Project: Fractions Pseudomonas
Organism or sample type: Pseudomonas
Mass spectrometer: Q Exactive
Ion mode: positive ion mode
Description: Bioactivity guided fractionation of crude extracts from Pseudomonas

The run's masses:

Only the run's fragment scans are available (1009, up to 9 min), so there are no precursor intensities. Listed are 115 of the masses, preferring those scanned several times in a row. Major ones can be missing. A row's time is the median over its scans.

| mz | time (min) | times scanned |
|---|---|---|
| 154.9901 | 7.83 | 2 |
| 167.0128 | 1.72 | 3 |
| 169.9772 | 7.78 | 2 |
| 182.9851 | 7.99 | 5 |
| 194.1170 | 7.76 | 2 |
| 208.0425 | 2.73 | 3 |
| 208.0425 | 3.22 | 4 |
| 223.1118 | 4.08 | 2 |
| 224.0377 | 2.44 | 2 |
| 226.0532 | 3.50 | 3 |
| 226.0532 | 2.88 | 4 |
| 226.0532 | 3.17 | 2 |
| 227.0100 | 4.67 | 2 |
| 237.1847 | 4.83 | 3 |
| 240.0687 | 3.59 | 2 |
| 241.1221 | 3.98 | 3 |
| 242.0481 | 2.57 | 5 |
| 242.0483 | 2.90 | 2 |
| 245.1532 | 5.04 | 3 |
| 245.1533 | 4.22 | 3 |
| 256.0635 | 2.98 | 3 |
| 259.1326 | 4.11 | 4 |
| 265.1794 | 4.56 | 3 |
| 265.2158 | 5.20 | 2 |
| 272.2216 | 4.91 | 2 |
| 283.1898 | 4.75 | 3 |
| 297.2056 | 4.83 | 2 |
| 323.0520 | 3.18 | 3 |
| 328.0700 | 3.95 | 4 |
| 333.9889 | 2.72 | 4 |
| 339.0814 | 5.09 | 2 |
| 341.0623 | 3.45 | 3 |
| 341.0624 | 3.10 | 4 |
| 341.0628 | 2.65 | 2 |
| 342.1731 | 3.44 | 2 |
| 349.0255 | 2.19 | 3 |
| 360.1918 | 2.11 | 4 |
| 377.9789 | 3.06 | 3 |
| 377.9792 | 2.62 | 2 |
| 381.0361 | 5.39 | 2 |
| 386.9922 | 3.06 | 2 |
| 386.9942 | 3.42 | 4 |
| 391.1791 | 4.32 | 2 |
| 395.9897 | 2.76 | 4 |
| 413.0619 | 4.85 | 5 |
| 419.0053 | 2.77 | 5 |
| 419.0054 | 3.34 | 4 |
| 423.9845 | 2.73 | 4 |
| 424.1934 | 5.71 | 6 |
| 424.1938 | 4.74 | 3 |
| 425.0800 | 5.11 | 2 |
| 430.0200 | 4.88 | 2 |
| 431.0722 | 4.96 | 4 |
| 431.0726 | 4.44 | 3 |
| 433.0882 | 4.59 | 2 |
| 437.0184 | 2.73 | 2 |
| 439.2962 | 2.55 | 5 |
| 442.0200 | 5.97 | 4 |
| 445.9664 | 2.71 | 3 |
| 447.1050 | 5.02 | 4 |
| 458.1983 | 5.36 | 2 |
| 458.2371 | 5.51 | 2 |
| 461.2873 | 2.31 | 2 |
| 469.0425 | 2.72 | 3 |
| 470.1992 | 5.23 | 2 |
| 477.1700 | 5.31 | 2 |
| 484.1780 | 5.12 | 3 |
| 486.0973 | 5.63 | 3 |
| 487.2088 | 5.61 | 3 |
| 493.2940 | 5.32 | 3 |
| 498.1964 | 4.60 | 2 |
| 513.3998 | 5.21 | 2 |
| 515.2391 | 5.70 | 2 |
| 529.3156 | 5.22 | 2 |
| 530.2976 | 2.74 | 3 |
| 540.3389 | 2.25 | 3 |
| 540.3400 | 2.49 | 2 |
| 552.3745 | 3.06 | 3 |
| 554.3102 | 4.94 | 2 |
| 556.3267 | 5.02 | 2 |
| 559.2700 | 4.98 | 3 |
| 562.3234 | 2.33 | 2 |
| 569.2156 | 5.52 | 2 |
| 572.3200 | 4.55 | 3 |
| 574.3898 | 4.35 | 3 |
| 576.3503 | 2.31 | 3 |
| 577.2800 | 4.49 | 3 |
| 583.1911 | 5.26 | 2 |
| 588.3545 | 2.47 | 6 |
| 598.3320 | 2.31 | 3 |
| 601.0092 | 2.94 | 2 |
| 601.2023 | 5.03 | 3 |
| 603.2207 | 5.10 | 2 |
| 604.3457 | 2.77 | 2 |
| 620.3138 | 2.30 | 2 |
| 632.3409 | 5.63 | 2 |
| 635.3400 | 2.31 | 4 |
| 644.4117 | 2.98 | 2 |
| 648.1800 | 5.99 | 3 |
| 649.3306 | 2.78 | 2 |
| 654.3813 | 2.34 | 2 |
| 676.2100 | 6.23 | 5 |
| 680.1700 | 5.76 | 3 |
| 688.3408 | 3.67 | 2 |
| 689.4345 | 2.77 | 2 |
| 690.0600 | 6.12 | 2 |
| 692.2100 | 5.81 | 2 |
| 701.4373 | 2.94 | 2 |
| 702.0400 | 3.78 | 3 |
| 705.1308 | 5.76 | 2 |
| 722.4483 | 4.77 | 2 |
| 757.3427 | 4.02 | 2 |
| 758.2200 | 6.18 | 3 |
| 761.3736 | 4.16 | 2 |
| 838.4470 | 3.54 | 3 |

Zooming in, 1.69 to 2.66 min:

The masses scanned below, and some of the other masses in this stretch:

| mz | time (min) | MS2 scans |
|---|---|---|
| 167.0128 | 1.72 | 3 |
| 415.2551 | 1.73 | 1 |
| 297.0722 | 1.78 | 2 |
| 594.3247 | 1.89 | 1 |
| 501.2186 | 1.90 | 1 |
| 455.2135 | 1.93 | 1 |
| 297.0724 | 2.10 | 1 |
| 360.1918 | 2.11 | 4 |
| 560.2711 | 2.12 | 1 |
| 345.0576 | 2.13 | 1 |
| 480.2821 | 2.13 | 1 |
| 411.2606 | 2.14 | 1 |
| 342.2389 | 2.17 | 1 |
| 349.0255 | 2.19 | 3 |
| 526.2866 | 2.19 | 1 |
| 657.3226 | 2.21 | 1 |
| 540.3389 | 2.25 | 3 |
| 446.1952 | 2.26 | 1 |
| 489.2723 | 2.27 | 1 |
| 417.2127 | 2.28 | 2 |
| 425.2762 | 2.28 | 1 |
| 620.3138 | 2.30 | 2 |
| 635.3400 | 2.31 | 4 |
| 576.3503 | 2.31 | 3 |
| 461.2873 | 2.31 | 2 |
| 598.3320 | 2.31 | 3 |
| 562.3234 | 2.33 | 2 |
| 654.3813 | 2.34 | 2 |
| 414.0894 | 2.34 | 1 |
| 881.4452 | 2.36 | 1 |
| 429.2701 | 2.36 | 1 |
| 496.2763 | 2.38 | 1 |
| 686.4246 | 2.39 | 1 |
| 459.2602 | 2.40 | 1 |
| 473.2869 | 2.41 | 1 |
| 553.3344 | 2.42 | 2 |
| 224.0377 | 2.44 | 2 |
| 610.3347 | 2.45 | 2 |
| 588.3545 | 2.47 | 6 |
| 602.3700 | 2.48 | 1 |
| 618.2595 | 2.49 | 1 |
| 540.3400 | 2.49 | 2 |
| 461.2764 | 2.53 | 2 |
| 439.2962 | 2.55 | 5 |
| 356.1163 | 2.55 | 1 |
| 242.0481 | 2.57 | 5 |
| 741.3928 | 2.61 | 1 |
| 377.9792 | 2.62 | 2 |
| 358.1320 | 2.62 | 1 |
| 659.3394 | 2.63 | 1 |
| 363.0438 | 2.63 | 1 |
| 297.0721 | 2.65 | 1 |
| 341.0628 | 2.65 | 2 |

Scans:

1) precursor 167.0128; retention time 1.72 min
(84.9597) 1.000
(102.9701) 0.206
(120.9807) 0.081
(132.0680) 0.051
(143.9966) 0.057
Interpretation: Reads as inorganic or metal-containing ion.

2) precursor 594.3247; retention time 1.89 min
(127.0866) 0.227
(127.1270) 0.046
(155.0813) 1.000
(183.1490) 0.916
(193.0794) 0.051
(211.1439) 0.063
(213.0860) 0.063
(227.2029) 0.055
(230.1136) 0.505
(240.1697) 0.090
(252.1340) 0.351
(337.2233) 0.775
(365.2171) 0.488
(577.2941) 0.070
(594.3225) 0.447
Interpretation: Tentatively CCC(C)C(NC(=O)C1CCCN1C(=O)CNC(=O)C1CCCN1)C(=O)N1CCCC1C(=O)NC(CC(N)=O)C(=O)O or a related isomer (C27H43N7O8, [M+H]+).
Peaks: 127.0866: C6H11N2O+; 155.0813: C7H11N2O2+; 183.1490: C10H19N2O+; 211.1439: C11H19N2O2+; 213.0860: C9H13N2O4+; 240.1697: C12H22N3O2+; 252.1340: C12H18N3O3+; 594.3225: C27H44N7O8+ (precursor)

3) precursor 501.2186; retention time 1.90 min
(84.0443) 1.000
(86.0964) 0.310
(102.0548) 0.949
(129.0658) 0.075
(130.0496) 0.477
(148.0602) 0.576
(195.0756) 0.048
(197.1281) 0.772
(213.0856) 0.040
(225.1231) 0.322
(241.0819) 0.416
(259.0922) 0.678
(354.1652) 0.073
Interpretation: Ion C21H33N4O10+, likely [M+H]+ of C21H32N4O10; structure open.
Peaks: 84.0443: C4H6NO+; 86.0964: C5H12N+; 102.0548: C4H8NO2+; 129.0658: C5H9N2O2+; 130.0496: C5H8NO3+; 148.0602: C5H10NO4+; 195.0756: C9H11N2O3+; 197.1281: C10H17N2O2+; 225.1231: C11H17N2O3+; 241.0819: C10H13N2O5+; 259.0922: C10H15N2O6+; 354.1652: C16H24N3O6+
Chance of each structure for C21H32N4O10 [M+H]+: 0.13 CC(C)CC(NC(=O)C1CCC(=O)N1)C(=O)NC(CCC(=O)O)C(=O)NC(CCC(=O)O)C(=O)O (in silico); 0.05 CCC(C)C(NC(=O)C1CCC(=O)N1)C(=O)NC(CCC(=O)O)C(=O)NC(CCC(=O)O)C(=O)O (in silico); 0.82 something else

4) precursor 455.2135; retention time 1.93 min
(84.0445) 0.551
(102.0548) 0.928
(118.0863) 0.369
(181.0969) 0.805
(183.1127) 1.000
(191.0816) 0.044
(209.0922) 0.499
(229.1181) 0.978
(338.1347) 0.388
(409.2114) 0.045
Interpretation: Ion C20H31N4O8+, likely [M+H]+ of C20H30N4O8; structure open. Likely class: Polypeptides.
Peaks: 84.0445: C4H6NO+; 102.0548: C4H8NO2+; 118.0863: C5H12NO2+; 181.0969: C9H13N2O2+; 183.1127: C9H15N2O2+; 191.0816: C10H11N2O2+; 209.0922: C10H13N2O3+; 229.1181: C10H17N2O4+; 338.1347: C15H20N3O6+
Chance of each structure for C20H32N4O9 [M+H-H2O]+: 0.10 CC(C)C(NC(=O)C(CCC(=O)O)NC(=O)C1CCCN1C(=O)C(N)CCC(=O)O)C(=O)O (in silico); 0.90 something else

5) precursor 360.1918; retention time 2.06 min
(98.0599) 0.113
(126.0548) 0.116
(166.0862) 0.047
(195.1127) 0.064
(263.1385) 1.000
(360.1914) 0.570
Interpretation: Tentatively Pro-Pro-Phe, O=C(O)C(Cc1ccccc1)NC(=O)C1CCCN1C(=O)C1CCCN1 or a related isomer (C19H25N3O4, [M+H]+). Likely class: Polypeptides.
Peaks: 98.0599: C5H8NO+; 126.0548: C6H8NO2+; 166.0862: C9H12NO2+; 195.1127: C10H15N2O2+; 263.1385: C14H19N2O3+ loss of C5H7NO; 360.1914: C19H26N3O4+ (precursor)

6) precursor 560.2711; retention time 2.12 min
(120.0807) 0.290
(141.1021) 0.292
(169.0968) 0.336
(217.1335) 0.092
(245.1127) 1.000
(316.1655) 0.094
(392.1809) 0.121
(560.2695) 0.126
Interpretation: Likely CC(N)C(=O)N1CCCC1C(=O)NC(Cc1ccccc1)C(=O)N1CCCC1C(=O)NC(CCC(=O)O)C(=O)O or a close isomer (C27H37N5O8, [M+H]+). Likely class: Polypeptides.
Peaks: 120.0807: C8H10N+; 141.1021: C7H13N2O+; 169.0968: C8H13N2O2+; 217.1335: C13H17N2O+; 245.1127: C10H17N2O5+; 316.1655: C17H22N3O3+; 392.1809: C19H26N3O6+; 560.2695: C27H38N5O8+ (precursor)

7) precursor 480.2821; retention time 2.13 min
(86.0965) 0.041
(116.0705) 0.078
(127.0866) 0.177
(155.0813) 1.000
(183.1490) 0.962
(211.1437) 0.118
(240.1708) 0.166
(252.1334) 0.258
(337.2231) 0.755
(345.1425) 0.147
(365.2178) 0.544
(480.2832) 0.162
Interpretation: Tentatively CCC(C)C(NC(=O)C1CCCN1C(=O)CNC(=O)C1CCCN1)C(=O)N1CCCC1C(=O)O or a related isomer (C23H37N5O6, [M+H]+). Likely class: Polypeptides.
Peaks: 86.0965: C5H12N+; 116.0705: C5H10NO2+; 127.0866: C6H11N2O+; 155.0813: C7H11N2O2+; 183.1490: C10H19N2O+; 211.1437: C11H19N2O2+; 240.1708: C12H22N3O2+; 252.1334: C12H18N3O3+; 337.2231: C17H29N4O3+; 365.2178: C18H29N4O4+; 480.2832: C23H38N5O6+ (precursor)

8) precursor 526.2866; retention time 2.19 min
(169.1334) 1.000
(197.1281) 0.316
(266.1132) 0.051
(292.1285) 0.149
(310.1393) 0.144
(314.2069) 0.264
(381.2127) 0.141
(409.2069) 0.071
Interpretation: Ion C24H40N5O8+, likely [M+H]+ of C24H39N5O8; structure open.
Peaks: 169.1334: C9H17N2O+; 197.1281: C10H17N2O2+; 266.1132: C12H16N3O4+; 292.1285: C14H18N3O4+; 310.1393: C14H20N3O5+; 314.2069: C15H28N3O4+; 381.2127: C18H29N4O5+; 409.2069: C19H29N4O6+
Chance of each structure for C24H39N5O8 [M+H]+: 0.15 CC(C)C(NC(=O)C(NC(=O)C1CCCN1C(=O)C(NC(=O)C1CCC(=O)N1)C(C)O)C(C)C)C(=O)O (in silico); 0.85 something else

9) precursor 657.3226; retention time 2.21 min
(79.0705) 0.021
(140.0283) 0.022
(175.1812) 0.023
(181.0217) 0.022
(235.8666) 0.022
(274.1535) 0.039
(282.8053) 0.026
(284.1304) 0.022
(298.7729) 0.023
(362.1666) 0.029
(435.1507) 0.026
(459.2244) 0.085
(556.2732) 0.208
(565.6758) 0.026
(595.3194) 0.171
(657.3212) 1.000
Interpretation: Ion C30H46N6NaO9+, likely [M+Na]+ of C30H46N6O9; structure open. Likely class: Polypeptides.
Peaks: 175.1812: C9H23N2O+; 181.0217: C5H6N2NaO4+; 284.1304: C20H16N2+•; 595.3194: C29H44N6NaO6+ loss of CH2O3; 657.3212: C30H46N6NaO9+ (precursor)

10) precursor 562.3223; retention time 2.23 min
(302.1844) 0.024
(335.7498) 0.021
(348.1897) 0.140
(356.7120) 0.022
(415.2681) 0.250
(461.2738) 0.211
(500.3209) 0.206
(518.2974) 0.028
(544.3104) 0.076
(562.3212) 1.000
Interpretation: Tentatively CCC(C)C(N)C(=O)N1CCCC1C(=O)N1CCCC1C(=O)NC(CC(C)C)C(=O)NC(C(=O)O)C(C)O or a related isomer (C26H45N5O7, [M+Na]+). Likely class: Polypeptides. This scan alone may not settle the call.
Peaks: 302.1844: C15H25N3NaO2+; 500.3209: C25H43N5NaO4+ loss of CH2O3; 544.3104: C26H43N5NaO6+ loss of H2O; 562.3212: C26H45N5NaO7+ (precursor)
Chance of each structure for C26H45N5O7 [M+Na]+: 0.21 CCC(C)C(N)C(=O)N1CCCC1C(=O)N1CCCC1C(=O)NC(CC(C)C)C(=O)NC(C(=O)O)C(C)O; 0.04 CCC(C)C(N)C(=O)N1CCCC1C(=O)N1CCCC1C(=O)NC(C(=O)NC(C(=O)O)C(C)O)C(C)CC (in silico); 0.03 CC(C)CC(N)C(=O)N1CCCC1C(=O)N1CCCC1C(=O)NC(CC(C)C)C(=O)NC(C(=O)O)C(C)O (in silico); 0.03 CCC(C)C(NC(=O)C1CCCN1C(=O)C1CCCN1C(=O)C(N)CC(C)C)C(=O)NC(C(=O)O)C(C)O (in silico); 0.69 something else

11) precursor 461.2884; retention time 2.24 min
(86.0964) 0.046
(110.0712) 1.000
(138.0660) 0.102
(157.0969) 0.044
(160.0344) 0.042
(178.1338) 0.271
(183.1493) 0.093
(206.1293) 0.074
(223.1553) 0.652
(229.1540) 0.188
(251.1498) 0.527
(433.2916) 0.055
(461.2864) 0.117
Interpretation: Small ions: 138.0660 C6H8N3O+, 110.0712 C5H8N3+.

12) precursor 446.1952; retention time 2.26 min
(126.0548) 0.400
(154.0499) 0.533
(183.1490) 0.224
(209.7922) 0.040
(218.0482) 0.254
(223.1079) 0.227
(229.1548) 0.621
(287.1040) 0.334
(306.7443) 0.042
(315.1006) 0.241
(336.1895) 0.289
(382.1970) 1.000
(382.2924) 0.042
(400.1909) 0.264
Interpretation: Precursor loses CH2O2 to 400.1909. Formula candidates: C19H32N3O7S+, score 0.64. The first would be C19H31N3O7S as [M+H]+. Under C19H32N3O7S+: fragment formulas: 400.1909 C18H30N3O5S+, 382.1970 C18H28N3O6+, 315.1006 C13H19N2O5S+, 229.1548 C11H21N2O3+, 223.1079 C11H15N2O3+, 218.0482 C8H12NO4S+, 183.1490 C10H19N2O+, 154.0499 C7H8NO3+, 126.0548 C6H8NO2+.

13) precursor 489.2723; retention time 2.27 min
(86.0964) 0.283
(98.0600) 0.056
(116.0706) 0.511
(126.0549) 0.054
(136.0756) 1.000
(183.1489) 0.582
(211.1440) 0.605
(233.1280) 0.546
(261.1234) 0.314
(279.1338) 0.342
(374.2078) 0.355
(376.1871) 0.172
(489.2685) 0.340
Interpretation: Tentatively CC(C)CC(N)C(=O)N1CCCC1C(=O)NC(Cc1ccc(O)cc1)C(=O)N1CCCC1C(=O)O or a related isomer (C25H36N4O6, [M+H]+). Likely class: Polypeptides.
Peaks: 86.0964: C5H12N+; 98.0600: C5H8NO+; 116.0706: C5H10NO2+; 126.0549: C6H8NO2+; 136.0756: C8H10NO+; 183.1489: C10H19N2O+; 211.1440: C11H19N2O2+; 233.1280: C13H17N2O2+; 261.1234: C14H17N2O3+; 279.1338: C14H19N2O4+; 374.2078: C20H28N3O4+; 376.1871: C19H26N3O5+; 489.2685: C25H37N4O6+ (precursor)

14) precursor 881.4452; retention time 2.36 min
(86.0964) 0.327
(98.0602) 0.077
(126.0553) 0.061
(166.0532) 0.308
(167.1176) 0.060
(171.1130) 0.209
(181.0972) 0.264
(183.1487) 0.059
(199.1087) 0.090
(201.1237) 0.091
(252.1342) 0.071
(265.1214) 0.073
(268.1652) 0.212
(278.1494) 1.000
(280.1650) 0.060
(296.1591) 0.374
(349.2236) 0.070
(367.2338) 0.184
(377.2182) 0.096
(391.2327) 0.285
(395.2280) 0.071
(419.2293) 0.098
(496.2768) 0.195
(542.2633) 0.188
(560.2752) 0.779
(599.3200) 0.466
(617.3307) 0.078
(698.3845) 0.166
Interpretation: Small ions: 126.0553 C6H8NO2+, 98.0602 C5H8NO+, 86.0964 C5H12N+.

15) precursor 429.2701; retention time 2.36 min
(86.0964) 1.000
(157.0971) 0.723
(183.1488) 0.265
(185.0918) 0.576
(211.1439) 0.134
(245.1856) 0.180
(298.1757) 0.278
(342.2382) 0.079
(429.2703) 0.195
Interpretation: Small ions: 157.0971 C7H13N2O2+, 86.0964 C5H12N+. Formula candidates: C20H37N4O6+, score 0.30. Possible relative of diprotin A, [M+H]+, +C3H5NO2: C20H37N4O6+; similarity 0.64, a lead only.

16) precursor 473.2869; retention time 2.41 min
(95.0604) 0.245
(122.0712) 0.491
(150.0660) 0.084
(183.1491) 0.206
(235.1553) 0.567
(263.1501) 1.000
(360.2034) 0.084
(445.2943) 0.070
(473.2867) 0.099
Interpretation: Small ions: 95.0604 C5H7N2+. Formula candidates: C24H37N6O4+, score 0.14.

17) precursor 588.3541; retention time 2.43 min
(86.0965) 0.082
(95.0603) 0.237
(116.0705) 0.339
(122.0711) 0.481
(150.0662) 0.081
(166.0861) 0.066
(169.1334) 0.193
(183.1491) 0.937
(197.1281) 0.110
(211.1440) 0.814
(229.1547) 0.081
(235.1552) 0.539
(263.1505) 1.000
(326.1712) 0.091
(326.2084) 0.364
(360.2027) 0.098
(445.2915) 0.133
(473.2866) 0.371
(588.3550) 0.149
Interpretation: Tentative composition C29H46N7O6+.
Peaks: 86.0965: C5H12N+; 95.0603: C5H7N2+; 116.0705: C5H10NO2+; 122.0711: C6H8N3+; 150.0662: C7H8N3O+; 166.0861: C9H12NO2+; 169.1334: C9H17N2O+; 183.1491: C10H19N2O+; 197.1281: C10H17N2O2+; 211.1440: C11H19N2O2+; 229.1547: C11H21N2O3+; 235.1552: C12H19N4O+; 263.1505: C13H19N4O2+; 360.2027: C18H26N5O3+; 445.2915: C23H37N6O3+; 473.2866: C24H37N6O4+; 588.3550: C29H46N7O6+ (precursor)

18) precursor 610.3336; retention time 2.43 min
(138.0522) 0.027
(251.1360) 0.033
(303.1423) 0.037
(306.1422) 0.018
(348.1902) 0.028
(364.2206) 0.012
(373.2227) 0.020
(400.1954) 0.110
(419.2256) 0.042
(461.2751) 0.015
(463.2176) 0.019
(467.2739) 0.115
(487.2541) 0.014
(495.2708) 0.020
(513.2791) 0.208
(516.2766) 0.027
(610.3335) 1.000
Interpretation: Tentative composition C29H45N7NaO6+. Another ion of the same compound would help confirm this.
Peaks: 419.2256: C19H32N4NaO5+; 516.2766: C24H39N5NaO6+ loss of C5H6N2; 610.3335: C29H45N7NaO6+ (precursor)

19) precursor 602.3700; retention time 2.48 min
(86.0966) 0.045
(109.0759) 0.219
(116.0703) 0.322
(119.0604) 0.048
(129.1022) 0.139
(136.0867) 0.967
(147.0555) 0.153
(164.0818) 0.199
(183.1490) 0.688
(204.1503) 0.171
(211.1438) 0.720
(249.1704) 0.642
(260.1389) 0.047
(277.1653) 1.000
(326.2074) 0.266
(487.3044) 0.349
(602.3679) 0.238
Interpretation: Small ions: 136.0867 C7H10N3+, 129.1022 C6H13N2O+, 116.0703 C5H10NO2+, 109.0759 C6H9N2+.

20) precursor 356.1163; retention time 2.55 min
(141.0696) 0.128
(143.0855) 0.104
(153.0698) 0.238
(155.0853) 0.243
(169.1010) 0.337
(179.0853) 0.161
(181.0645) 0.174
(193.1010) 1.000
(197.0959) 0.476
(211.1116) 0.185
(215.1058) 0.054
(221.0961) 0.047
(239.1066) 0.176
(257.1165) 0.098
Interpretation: Formula candidates: C19H19ClN3O2+, score 0.60; C18H19N3O3P+, score 0.30. The first would be C19H18ClN3O2 as [M+H]+. Under C19H19ClN3O2+: assigned product ions: 239.1066 C16H15O2+, 221.0961 C16H13O+, 215.1058 C14H15O2+, 211.1116 C15H15O+, 197.0959 C14H13O+, 193.1010 C15H13+, 181.0645 C13H9O+, 179.0853 C14H11+, 169.1010 C13H13+, 155.0853 C12H11+, 153.0698 C12H9+, 143.0855 C11H11+, 141.0696 C11H9+.

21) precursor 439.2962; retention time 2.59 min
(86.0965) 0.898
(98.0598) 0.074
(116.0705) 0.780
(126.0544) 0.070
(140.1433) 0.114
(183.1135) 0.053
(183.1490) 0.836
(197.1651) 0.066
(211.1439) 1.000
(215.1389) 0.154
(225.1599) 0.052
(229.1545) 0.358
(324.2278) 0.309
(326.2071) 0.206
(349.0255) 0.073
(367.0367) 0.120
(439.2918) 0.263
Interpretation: Small ions: 140.1433 C9H18N+, 116.0705 C5H10NO2+, 86.0965 C5H12N+. Formula candidates: C27H39N2O3+, score 0.19.

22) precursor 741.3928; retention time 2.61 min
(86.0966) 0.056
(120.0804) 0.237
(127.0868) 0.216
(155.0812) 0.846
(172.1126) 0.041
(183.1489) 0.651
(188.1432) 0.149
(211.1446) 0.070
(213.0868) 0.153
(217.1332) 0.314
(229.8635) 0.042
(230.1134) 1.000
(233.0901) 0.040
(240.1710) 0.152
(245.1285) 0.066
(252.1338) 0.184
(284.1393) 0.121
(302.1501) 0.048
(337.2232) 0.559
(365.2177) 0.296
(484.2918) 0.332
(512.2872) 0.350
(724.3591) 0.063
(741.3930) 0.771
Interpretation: Ion C36H53N8O9+, likely [M+H]+ of C36H52N8O9; structure open.
Peaks: 86.0966: C5H12N+; 120.0804: C8H10N+; 127.0868: C6H11N2O+; 155.0812: C7H11N2O2+; 172.1126: C12H14N+; 183.1489: C10H19N2O+; 188.1432: C13H18N+; 211.1446: C11H19N2O2+; 213.0868: C9H13N2O4+; 217.1332: C13H17N2O+; 230.1134: C9H16N3O4+; 233.0901: C8H9N8O+; 240.1710: C12H22N3O2+; 245.1285: C14H17N2O2+; 252.1338: C12H18N3O3+; 284.1393: C16H18N3O2+; 302.1501: C16H20N3O3+; 741.3930: C36H53N8O9+ (precursor)
Chance of each structure for C36H52N8O9 [M+H]+: 0.47 CCC(C)C(NC(=O)C1CCCN1C(=O)CNC(=O)C1CCCN1C(=O)C(N)Cc1ccccc1)C(=O)N1CCCC1C(=O)NC(CC(N)=O)C(=O)O; 0.53 something else

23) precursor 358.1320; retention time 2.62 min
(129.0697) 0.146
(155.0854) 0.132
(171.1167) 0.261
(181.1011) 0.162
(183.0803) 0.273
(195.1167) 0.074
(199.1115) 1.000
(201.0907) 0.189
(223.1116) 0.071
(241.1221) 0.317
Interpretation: Tentative composition C16H24NO6S+.
Peaks: 129.0697: C10H9+; 155.0854: C12H11+; 171.1167: C13H15+; 181.1011: C14H13+; 183.0803: C13H11O+; 195.1167: C15H15+; 199.1115: C14H15O+; 201.0907: C13H13O2+

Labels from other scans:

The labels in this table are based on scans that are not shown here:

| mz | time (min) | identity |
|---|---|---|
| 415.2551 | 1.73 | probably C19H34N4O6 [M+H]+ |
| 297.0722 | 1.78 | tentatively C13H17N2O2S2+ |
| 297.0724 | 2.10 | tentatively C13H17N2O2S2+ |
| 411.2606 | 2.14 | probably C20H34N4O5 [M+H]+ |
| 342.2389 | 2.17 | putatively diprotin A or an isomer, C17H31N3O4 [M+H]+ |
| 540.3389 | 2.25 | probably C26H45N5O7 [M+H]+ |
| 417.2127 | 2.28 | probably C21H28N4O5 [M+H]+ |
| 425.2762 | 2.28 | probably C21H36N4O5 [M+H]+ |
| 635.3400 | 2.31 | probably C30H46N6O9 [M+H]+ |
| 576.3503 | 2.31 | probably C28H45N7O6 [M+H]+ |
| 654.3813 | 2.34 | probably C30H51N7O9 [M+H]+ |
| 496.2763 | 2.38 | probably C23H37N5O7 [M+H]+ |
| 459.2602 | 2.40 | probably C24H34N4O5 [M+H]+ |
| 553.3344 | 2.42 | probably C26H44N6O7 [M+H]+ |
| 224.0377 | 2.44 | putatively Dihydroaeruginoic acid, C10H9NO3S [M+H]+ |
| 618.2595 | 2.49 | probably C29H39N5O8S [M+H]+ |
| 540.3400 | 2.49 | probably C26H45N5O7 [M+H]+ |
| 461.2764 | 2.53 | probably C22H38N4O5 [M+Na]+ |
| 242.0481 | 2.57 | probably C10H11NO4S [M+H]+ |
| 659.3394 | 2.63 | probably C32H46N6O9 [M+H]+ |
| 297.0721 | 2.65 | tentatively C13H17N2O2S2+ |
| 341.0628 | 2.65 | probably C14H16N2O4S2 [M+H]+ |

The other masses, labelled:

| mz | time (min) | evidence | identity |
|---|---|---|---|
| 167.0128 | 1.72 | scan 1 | probably an inorganic or metal-containing ion |
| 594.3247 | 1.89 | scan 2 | tentatively CCC(C)C(NC(=O)C1CCCN1C(=O)CNC(=O)C1CCCN1)C(=O)N1CCCC1C(=O)NC(CC(N)=O)C(=O)O or an isomer, C27H43N7O8 [M+H]+ |
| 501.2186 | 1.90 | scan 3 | probably C21H32N4O10 [M+H]+ |
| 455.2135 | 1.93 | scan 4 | probably C20H30N4O8 [M+H]+ |
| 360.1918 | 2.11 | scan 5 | tentatively Pro-Pro-Phe or an isomer, C19H25N3O4 [M+H]+ |
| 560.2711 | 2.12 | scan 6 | likely CC(N)C(=O)N1CCCC1C(=O)NC(Cc1ccccc1)C(=O)N1CCCC1C(=O)NC(CCC(=O)O)C(=O)O or an isomer, C27H37N5O8 [M+H]+ |
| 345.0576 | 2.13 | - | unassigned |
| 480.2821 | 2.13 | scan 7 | tentatively CCC(C)C(NC(=O)C1CCCN1C(=O)CNC(=O)C1CCCN1)C(=O)N1CCCC1C(=O)O or an isomer, C23H37N5O6 [M+H]+ |
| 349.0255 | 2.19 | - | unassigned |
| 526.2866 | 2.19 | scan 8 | probably C24H39N5O8 [M+H]+ |
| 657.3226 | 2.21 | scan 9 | probably C30H46N6O9 [M+Na]+ |
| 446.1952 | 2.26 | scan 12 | unassigned |
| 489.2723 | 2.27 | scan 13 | tentatively CC(C)CC(N)C(=O)N1CCCC1C(=O)NC(Cc1ccc(O)cc1)C(=O)N1CCCC1C(=O)O or an isomer, C25H36N4O6 [M+H]+ |
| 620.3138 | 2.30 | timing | probably [M+2Na-H]+ of the molecule that gives 576.3503 (C28H45N7O6) |
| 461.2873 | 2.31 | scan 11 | unassigned |
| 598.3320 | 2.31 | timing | probably [M+Na]+ of the molecule that gives 576.3503 (C28H45N7O6) |
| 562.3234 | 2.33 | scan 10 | tentatively CCC(C)C(N)C(=O)N1CCCC1C(=O)N1CCCC1C(=O)NC(CC(C)C)C(=O)NC(C(=O)O)C(C)O or an isomer, C26H45N5O7 [M+Na]+ |
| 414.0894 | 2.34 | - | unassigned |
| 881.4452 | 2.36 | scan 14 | unassigned |
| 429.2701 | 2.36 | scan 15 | unassigned |
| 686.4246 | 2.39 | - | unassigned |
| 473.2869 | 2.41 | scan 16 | unassigned |
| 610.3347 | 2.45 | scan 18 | tentatively C29H45N7NaO6+ |
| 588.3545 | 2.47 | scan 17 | tentatively C29H46N7O6+ |
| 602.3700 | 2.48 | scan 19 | unassigned |
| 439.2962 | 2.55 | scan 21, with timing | probably [M+H]+ of the molecule that gives 461.2764 (C22H38N4O5) |
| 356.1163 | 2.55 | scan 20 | unassigned |
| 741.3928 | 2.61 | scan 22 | probably C36H52N8O9 [M+H]+ |
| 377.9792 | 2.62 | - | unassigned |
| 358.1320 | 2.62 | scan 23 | tentatively C16H24NO6S+ |
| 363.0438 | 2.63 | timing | probably [M+Na]+ of the molecule that gives 341.0628 (C14H16N2O4S2) |

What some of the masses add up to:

- At 2.31 min, 3 masses probably come from one molecule, C28H45N7O6: 576.3503 [M+H]+, 598.3320 [M+Na]+ and 620.3138 [M+2Na-H]+.
- At 2.53 min, 2 masses probably come from one molecule, C22H38N4O5: 461.2764 [M+Na]+ and 439.2962 [M+H]+.
- At 2.65 min, 2 masses probably come from one molecule, C14H16N2O4S2: 341.0628 [M+H]+ and 363.0438 [M+Na]+.